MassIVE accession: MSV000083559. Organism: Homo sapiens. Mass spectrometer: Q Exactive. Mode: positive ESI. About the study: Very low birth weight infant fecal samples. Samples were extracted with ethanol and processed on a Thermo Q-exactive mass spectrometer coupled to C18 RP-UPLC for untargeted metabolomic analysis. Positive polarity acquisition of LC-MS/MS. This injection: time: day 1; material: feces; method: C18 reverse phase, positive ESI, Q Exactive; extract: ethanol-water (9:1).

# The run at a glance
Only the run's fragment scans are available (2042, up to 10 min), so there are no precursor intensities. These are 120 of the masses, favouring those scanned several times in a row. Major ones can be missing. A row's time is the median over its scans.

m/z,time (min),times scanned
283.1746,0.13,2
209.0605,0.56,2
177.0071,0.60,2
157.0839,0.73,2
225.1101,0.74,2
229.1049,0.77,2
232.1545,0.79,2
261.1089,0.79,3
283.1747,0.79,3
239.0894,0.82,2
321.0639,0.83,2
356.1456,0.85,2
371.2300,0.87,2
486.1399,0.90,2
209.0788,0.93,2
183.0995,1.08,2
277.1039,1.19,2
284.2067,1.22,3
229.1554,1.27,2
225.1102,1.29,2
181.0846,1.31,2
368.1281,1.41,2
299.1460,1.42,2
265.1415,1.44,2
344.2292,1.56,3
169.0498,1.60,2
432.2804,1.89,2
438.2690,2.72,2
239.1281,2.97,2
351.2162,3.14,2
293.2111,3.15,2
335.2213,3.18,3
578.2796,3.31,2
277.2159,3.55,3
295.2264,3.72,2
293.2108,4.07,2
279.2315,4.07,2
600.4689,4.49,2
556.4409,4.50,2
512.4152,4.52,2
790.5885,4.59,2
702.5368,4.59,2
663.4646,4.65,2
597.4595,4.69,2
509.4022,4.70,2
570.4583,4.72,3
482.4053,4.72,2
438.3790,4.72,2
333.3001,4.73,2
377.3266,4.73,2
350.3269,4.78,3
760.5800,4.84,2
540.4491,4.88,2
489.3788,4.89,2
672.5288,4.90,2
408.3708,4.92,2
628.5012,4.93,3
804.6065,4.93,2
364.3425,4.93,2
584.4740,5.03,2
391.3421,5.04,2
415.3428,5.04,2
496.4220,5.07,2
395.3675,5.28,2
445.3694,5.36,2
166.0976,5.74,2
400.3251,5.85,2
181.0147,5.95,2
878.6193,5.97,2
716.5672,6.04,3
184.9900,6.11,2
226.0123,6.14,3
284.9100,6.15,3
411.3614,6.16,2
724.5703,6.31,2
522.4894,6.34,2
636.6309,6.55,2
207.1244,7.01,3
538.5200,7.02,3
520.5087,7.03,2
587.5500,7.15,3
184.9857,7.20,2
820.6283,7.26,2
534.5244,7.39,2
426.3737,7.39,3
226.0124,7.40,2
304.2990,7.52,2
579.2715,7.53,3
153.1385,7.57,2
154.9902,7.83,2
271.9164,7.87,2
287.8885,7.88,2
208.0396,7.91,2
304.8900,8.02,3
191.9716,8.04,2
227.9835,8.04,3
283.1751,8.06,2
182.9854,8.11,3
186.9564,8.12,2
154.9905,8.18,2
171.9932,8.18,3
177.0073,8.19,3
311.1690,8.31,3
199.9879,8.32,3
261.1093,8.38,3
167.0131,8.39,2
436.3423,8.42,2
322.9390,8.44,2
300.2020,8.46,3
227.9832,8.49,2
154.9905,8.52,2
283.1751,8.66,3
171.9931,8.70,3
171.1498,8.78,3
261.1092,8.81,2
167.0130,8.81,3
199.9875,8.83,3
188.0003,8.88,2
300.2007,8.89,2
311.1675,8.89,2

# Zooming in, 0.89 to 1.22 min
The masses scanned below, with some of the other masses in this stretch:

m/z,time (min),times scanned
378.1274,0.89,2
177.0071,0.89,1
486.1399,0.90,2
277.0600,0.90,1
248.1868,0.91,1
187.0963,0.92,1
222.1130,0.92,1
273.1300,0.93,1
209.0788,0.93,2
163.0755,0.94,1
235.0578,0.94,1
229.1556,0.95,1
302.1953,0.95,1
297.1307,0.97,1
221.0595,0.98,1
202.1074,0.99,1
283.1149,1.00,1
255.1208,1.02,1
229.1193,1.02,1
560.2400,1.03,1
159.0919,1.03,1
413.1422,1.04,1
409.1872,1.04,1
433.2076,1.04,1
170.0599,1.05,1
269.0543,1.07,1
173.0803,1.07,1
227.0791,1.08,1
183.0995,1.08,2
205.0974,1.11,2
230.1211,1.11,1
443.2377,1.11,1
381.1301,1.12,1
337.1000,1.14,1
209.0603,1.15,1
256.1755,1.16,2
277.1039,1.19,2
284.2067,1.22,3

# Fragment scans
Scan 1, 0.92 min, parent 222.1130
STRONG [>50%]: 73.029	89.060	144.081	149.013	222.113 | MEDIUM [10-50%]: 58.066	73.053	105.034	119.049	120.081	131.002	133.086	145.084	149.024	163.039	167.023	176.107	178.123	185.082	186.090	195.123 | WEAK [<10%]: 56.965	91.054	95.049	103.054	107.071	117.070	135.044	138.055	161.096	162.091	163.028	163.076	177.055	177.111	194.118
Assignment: Ion C12H16NO3+, likely [M+H]+ of C12H15NO3; structure open. Confidence 0.92.
Annotated peaks: m/z 58.066 C3H8N+ | m/z 73.029 C3H5O2+ | m/z 91.054 C7H7+ | m/z 103.054 C8H7+ | m/z 105.034 C7H5O+ | m/z 117.070 C9H9+ | m/z 119.049 C8H7O+ | m/z 120.081 C8H10N+ | m/z 135.044 C8H7O2+ | m/z 138.055 C7H8NO2+ | m/z 144.081 C10H10N+ | m/z 149.024 C8H5O3+ | m/z 162.091 C10H12NO+ | m/z 163.039 C9H7O3+ | m/z 176.107 C11H14NO+ | m/z 178.123 C11H16NO+ | m/z 194.118 C11H16NO2+ | m/z 222.113 C12H16NO3+ (precursor)

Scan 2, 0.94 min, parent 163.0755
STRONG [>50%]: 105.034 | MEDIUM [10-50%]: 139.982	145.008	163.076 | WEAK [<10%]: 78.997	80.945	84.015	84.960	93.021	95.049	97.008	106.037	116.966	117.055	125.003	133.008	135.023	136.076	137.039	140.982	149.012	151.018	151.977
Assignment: The ion is C10H11O2+. May be an in-source fragment. Confidence 1.00.
Annotated peaks: m/z 105.034 C7H5O+ | m/z 163.076 C10H11O2+ (precursor)

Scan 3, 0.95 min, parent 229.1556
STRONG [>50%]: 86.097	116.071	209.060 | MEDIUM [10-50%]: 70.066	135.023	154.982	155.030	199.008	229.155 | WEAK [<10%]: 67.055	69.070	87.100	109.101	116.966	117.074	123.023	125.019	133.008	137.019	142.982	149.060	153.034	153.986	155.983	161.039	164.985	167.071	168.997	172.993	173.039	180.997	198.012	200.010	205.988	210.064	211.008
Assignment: Ion C11H21N2O3+, likely [M+H]+ of C11H20N2O3; structure open. Confidence 0.97. Likely class: Carboxylic acids and derivatives.
Annotated peaks: m/z 70.066 C4H8N+ | m/z 86.097 C5H12N+ | m/z 116.071 C5H10NO2+ | m/z 229.155 C11H21N2O3+ (precursor)
Candidates for C11H20N2O3 [M+H]+, with the chance of each: 18% Leucylproline, CC(C)CC(N)C(=O)N1CCCC1C(=O)O | 12% H-Ile-Pro-OH, CCC(C)C(N)C(=O)N1CCCC1C(=O)O | 70% other

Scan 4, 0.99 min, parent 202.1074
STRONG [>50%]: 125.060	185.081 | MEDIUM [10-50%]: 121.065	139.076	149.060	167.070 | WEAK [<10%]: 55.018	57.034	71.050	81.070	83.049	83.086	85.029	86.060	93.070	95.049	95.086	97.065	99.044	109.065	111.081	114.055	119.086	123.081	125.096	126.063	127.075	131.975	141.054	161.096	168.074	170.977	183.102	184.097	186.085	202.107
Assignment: The ion is C9H16NO4+. Confidence 1.00.
Annotated peaks: m/z 55.018 C3H3O+ | m/z 57.034 C3H5O+ | m/z 81.070 C6H9+ | m/z 83.049 C5H7O+ | m/z 95.049 C6H7O+ | m/z 95.086 C7H11+ | m/z 97.065 C6H9O+ | m/z 99.044 C5H7O2+ | m/z 109.065 C7H9O+ | m/z 111.081 C7H11O+ | m/z 121.065 C8H9O+ | m/z 125.060 C7H9O2+ | m/z 127.075 C7H11O2+ | m/z 139.076 C8H11O2+ | m/z 149.060 C9H9O2+ | m/z 167.070 C9H11O3+ | m/z 184.097 C9H14NO3+ | m/z 185.081 C9H13O4+ | m/z 202.107 C9H16NO4+ (precursor)

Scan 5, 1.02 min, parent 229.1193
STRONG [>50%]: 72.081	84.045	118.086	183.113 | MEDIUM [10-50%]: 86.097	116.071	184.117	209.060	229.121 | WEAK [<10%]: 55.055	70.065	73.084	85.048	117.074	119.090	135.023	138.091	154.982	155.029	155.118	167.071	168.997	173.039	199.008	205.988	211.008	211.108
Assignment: The ion is C10H17N2O4+. Confidence 1.00. Likely class: Carboxylic acids and derivatives.
Annotated peaks: m/z 72.081 C4H10N+ | m/z 84.045 C4H6NO+ | m/z 86.097 C5H12N+ | m/z 116.071 C5H10NO2+ | m/z 118.086 C5H12NO2+ | m/z 138.091 C8H12NO+ | m/z 155.118 C8H15N2O+ | m/z 183.113 C9H15N2O2+ | m/z 229.121 C10H17N2O4+ (precursor)
Candidates for C10H16N2O4 [M+H]+, with the chance of each: 29% Pyroglutamylvaline, CC(C)C(NC(=O)C1CCC(=O)N1)C(=O)O | 7% 3-(3,6-dioxo-5-propan-2-ylpiperazin-2-yl)propanoic acid, CC(C)C1NC(=O)C(CCC(=O)O)NC1=O | 64% other

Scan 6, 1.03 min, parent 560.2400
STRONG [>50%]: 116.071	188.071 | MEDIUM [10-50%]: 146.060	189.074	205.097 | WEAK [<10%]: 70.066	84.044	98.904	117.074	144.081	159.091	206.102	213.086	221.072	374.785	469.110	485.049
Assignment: Small ions: 116.071 C5H10NO2+, 70.066 C4H8N+.

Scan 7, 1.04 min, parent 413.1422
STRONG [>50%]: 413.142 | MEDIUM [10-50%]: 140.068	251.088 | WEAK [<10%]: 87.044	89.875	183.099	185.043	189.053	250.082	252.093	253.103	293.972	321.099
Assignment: Ion C17H26NaO10+, likely [M+Na]+ of C17H26O10; structure open. Confidence 0.97.
Annotated peaks: m/z 87.044 C4H7O2+ | m/z 183.099 C8H16NaO3+ | m/z 185.043 C6H10NaO5+ | m/z 189.053 C9H10NaO3+ | m/z 250.082 C11H15NaO5+• | m/z 251.088 C11H16NaO5+ | m/z 253.103 C11H18NaO5+ | m/z 321.099 C16H17O7+ | m/z 413.142 C17H26NaO10+ (precursor)
Candidates for C17H26O10 [M+Na]+, with the chance of each: 48% COc1cc(CC(O)CO)cc(OC)c1OC1OC(CO)C(O)C(O)C1O | 52% other

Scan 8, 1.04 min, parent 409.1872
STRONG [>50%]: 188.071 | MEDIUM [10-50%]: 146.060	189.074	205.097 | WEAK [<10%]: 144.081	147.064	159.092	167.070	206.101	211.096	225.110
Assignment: The ion is C22H25N4O4+. Confidence 0.99. Likely class: Indoles and derivatives.
Annotated peaks: m/z 146.060 C9H8NO+ | m/z 167.070 C9H11O3+ | m/z 188.071 C11H10NO2+ | m/z 205.097 C11H13N2O2+

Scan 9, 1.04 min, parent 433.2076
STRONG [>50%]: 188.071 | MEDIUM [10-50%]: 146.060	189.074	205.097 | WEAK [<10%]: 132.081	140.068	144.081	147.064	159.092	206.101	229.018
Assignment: Ion C21H29N4O6+, likely [M+H]+ of C21H28N4O6; structure open. Confidence 0.98.
Annotated peaks: m/z 146.060 C9H8NO+ | m/z 188.071 C11H10NO2+ | m/z 205.097 C11H13N2O2+

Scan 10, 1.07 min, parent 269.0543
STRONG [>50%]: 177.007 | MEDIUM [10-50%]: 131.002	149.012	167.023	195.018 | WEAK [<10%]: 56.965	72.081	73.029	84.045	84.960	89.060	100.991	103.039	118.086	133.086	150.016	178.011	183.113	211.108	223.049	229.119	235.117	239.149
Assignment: Reads as metal adduct ion. Confidence 0.77.

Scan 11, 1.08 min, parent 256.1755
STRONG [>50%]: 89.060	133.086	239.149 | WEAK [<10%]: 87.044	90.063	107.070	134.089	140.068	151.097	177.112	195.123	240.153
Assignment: [M+NH4]+ of C10H22O6: pentaethylene glycol, OCCOCCOCCOCCOCCO. Confidence 0.91. Likely class: Organooxygen compounds.
Annotated peaks: m/z 89.060 C4H9O2+ from *CCOCCO | m/z 133.086 C6H13O3+ from *CCOCCOCCO | m/z 151.097 C6H15O4+ from *OCCOCCOCCO | m/z 177.112 C8H17O4+ from *CCOCCOCCOCCO | m/z 239.149 C10H23O6+
Candidates for C10H22O6 [M+NH4]+, with the chance of each: 91% pentaethylene glycol, OCCOCCOCCOCCOCCO | 9% other

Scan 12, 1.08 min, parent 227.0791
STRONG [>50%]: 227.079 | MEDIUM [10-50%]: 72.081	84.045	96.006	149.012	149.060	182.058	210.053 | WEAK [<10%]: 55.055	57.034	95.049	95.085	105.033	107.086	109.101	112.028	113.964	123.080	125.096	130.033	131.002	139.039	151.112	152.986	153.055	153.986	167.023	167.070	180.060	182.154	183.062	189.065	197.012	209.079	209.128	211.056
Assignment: The ion is C11H12N2NaO2+. Confidence 0.99.
Annotated peaks: m/z 55.055 C4H7+ | m/z 57.034 C3H5O+ | m/z 84.045 C4H6NO+ | m/z 95.049 C6H7O+ | m/z 95.085 C7H11+ | m/z 96.006 C2H3NNaO2+ | m/z 105.033 C7H5O+ | m/z 107.086 C8H11+ | m/z 123.080 C8H11O+ | m/z 139.039 C8H6NNa+• | m/z 149.060 C9H9O2+ | m/z 153.055 C9H8NNa+• | m/z 182.058 C10H9NNaO+ | m/z 189.065 C10H9N2O2+ | m/z 210.053 C11H9NNaO2+ | m/z 227.079 C11H12N2NaO2+ (precursor)
Candidates for C11H12N2O2 [M+Na]+, with the chance of each: 26% Tryptophan, NC(Cc1c[nH]c2ccccc12)C(=O)O | 74% other

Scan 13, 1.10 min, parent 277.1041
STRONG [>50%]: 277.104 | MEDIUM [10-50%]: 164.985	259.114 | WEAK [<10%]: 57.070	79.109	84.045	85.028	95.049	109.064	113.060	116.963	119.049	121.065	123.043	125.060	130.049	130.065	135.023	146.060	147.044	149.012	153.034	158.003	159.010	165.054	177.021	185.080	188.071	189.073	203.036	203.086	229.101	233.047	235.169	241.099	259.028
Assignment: Appears at about the same time as scan 11, and together they fit one molecule, C10H22O6, as [M+NH4]+ there and [M+K]+ here. The ion is then C10H22KO6+.

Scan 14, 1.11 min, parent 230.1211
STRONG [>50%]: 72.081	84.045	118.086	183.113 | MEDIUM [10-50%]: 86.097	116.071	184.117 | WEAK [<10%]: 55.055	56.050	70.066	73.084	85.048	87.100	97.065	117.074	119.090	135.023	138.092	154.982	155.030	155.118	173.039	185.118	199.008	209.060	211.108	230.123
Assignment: Ion C10H17N2O4+, likely [M+H]+ of C10H16N2O4; structure open. Confidence 0.89. Likely class: Carboxylic acids and derivatives. What was isolated is the M+1 isotope of that ion.

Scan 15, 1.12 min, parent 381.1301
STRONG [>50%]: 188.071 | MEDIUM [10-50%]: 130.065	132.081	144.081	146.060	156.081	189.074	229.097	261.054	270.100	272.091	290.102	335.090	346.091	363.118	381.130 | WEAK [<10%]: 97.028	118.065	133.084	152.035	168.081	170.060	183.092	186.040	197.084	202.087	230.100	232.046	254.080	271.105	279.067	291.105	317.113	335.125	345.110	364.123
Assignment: Ion C17H21N2O8+, likely [M+H]+ of C17H20N2O8; structure open. Confidence 0.98.
Annotated peaks: m/z 130.065 C9H8N+ | m/z 132.081 C9H10N+ | m/z 144.081 C10H10N+ | m/z 146.060 C9H8NO+ | m/z 152.035 C7H6NO3+ | m/z 156.081 C11H10N+ | m/z 188.071 C11H10NO2+ | m/z 229.097 C13H13N2O2+ | m/z 232.046 C8H10NO7+ | m/z 270.100 C15H14N2O3+• | m/z 272.091 C15H14NO4+ | m/z 290.102 C15H16NO5+ | m/z 335.090 C15H15N2O7+ | m/z 335.125 C16H19N2O6+ | m/z 346.091 C17H16NO7+ | m/z 363.118 C17H19N2O7+ | m/z 381.130 C17H21N2O8+ (precursor)
Candidates for C17H20N2O8 [M+H]+, with the chance of each: 6% O=C(O)C(Cc1c[nH]c2ccccc12)NC(=O)C1OC(O)C(O)C(O)C1O (in silico) | 4% NC(Cc1cn(C2OC(C(=O)O)C(O)C(O)C2O)c2ccccc12)C(=O)O (in silico) | 90% other

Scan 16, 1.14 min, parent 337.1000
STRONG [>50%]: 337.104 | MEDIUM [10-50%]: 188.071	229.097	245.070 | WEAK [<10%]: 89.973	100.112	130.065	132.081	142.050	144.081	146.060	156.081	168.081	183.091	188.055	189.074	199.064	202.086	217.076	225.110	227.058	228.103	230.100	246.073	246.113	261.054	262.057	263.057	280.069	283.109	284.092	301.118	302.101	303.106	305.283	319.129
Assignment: Small ions: 156.081 C11H10N+, 144.081 C10H10N+, 142.050 C6H8NO3+, 132.081 C9H10N+, 130.065 C9H8N+, 100.112 C6H14N+.

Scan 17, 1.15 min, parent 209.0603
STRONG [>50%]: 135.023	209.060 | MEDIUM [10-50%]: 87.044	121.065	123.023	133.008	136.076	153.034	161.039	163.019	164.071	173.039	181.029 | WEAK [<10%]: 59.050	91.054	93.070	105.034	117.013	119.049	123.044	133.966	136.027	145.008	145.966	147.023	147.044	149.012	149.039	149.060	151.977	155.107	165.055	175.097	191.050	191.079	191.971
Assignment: Precursor loses H2O to 191.050, C2H4 to 181.029, 2 H2O to 173.039, C2H6O to 163.019. Small ions: 87.044 C4H7O2+.

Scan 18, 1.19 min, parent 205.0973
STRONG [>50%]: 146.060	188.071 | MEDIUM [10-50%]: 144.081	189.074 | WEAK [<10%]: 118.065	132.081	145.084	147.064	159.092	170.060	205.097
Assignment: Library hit: Tryptophan; C11H12N2O2; [M+H]+; NC(Cc1c[nH]c2ccccc12)C(=O)O. Alternative with the same formula: O=C(O)CNCc1c[nH]c2ccccc12. Belongs to Organoheterocyclic compounds / Indoles and derivatives.
Annotated peaks: m/z 118.065 C8H8N+ | m/z 132.081 C9H10N+ | m/z 144.081 C10H10N+ | m/z 146.060 C9H8NO+ | m/z 159.092 C10H11N2+ | m/z 170.060 C11H8NO+ | m/z 188.071 C11H10NO2+ | m/z 205.097 C11H13N2O2+ (precursor)

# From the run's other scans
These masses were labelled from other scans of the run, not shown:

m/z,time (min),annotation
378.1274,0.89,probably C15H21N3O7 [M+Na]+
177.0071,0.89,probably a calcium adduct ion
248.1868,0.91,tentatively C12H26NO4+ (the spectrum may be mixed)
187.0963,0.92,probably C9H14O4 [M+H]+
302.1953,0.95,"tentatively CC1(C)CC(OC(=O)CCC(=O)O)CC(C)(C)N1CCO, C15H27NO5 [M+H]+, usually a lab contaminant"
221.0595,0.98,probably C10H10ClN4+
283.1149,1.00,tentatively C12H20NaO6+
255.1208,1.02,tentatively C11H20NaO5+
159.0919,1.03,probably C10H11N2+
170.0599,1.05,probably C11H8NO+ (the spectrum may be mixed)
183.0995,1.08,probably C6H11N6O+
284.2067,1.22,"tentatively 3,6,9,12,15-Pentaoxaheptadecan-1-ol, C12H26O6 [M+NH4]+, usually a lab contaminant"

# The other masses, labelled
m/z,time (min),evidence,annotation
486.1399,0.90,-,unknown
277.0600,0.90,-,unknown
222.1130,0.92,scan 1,probably C12H15NO3 [M+H]+
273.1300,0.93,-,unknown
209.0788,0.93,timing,probably [M+Na]+ of the molecule that gives 187.0963 (C9H14O4)
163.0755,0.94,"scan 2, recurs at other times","C10H11O2+ (perhaps background, or a peak's tail)"
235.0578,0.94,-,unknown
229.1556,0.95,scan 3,probably C11H20N2O3 [M+H]+
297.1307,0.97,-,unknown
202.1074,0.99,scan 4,C9H16NO4+
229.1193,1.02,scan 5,C10H17N2O4+
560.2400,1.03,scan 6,unknown
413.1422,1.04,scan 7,probably C17H26O10 [M+Na]+
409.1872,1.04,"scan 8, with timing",probably [2M+H]+ of the molecule that gives 205.0974 (putatively Tryptophan or an isomer)
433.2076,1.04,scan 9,probably C21H28N4O6 [M+H]+
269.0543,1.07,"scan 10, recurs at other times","probably a metal adduct ion (perhaps background, or a peak's tail)"
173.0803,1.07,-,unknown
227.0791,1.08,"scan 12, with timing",probably [M+Na]+ of the molecule that gives 205.0974 (putatively Tryptophan or an isomer)
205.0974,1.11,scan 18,"putatively Tryptophan or an isomer, C11H12N2O2 [M+H]+"
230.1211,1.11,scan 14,perhaps an isotope peak of C10H17N2O4+
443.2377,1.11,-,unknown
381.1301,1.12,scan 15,probably C17H20N2O8 [M+H]+
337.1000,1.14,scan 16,unknown
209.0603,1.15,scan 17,unknown
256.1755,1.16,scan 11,"pentaethylene glycol, C10H22O6 [M+NH4]+, usually a lab contaminant"
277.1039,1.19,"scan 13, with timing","probably [M+K]+ of the molecule that gives 256.1755 (pentaethylene glycol), usually a lab contaminant"

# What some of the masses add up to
- At 0.92 min, 2 masses probably come from one molecule, C9H14O4: 187.0963 [M+H]+ and 209.0788 [M+Na]+.
- At 1.11 min, 3 masses probably come from one molecule, putatively Tryptophan or an isomer (C11H12N2O2): 205.0974 [M+H]+, 227.0791 [M+Na]+ and 409.1872 [2M+H]+.
- At 1.16 min, 2 masses probably come from one molecule, pentaethylene glycol (C10H22O6), usually a lab contaminant: 256.1755 [M+NH4]+ and 277.1039 [M+K]+.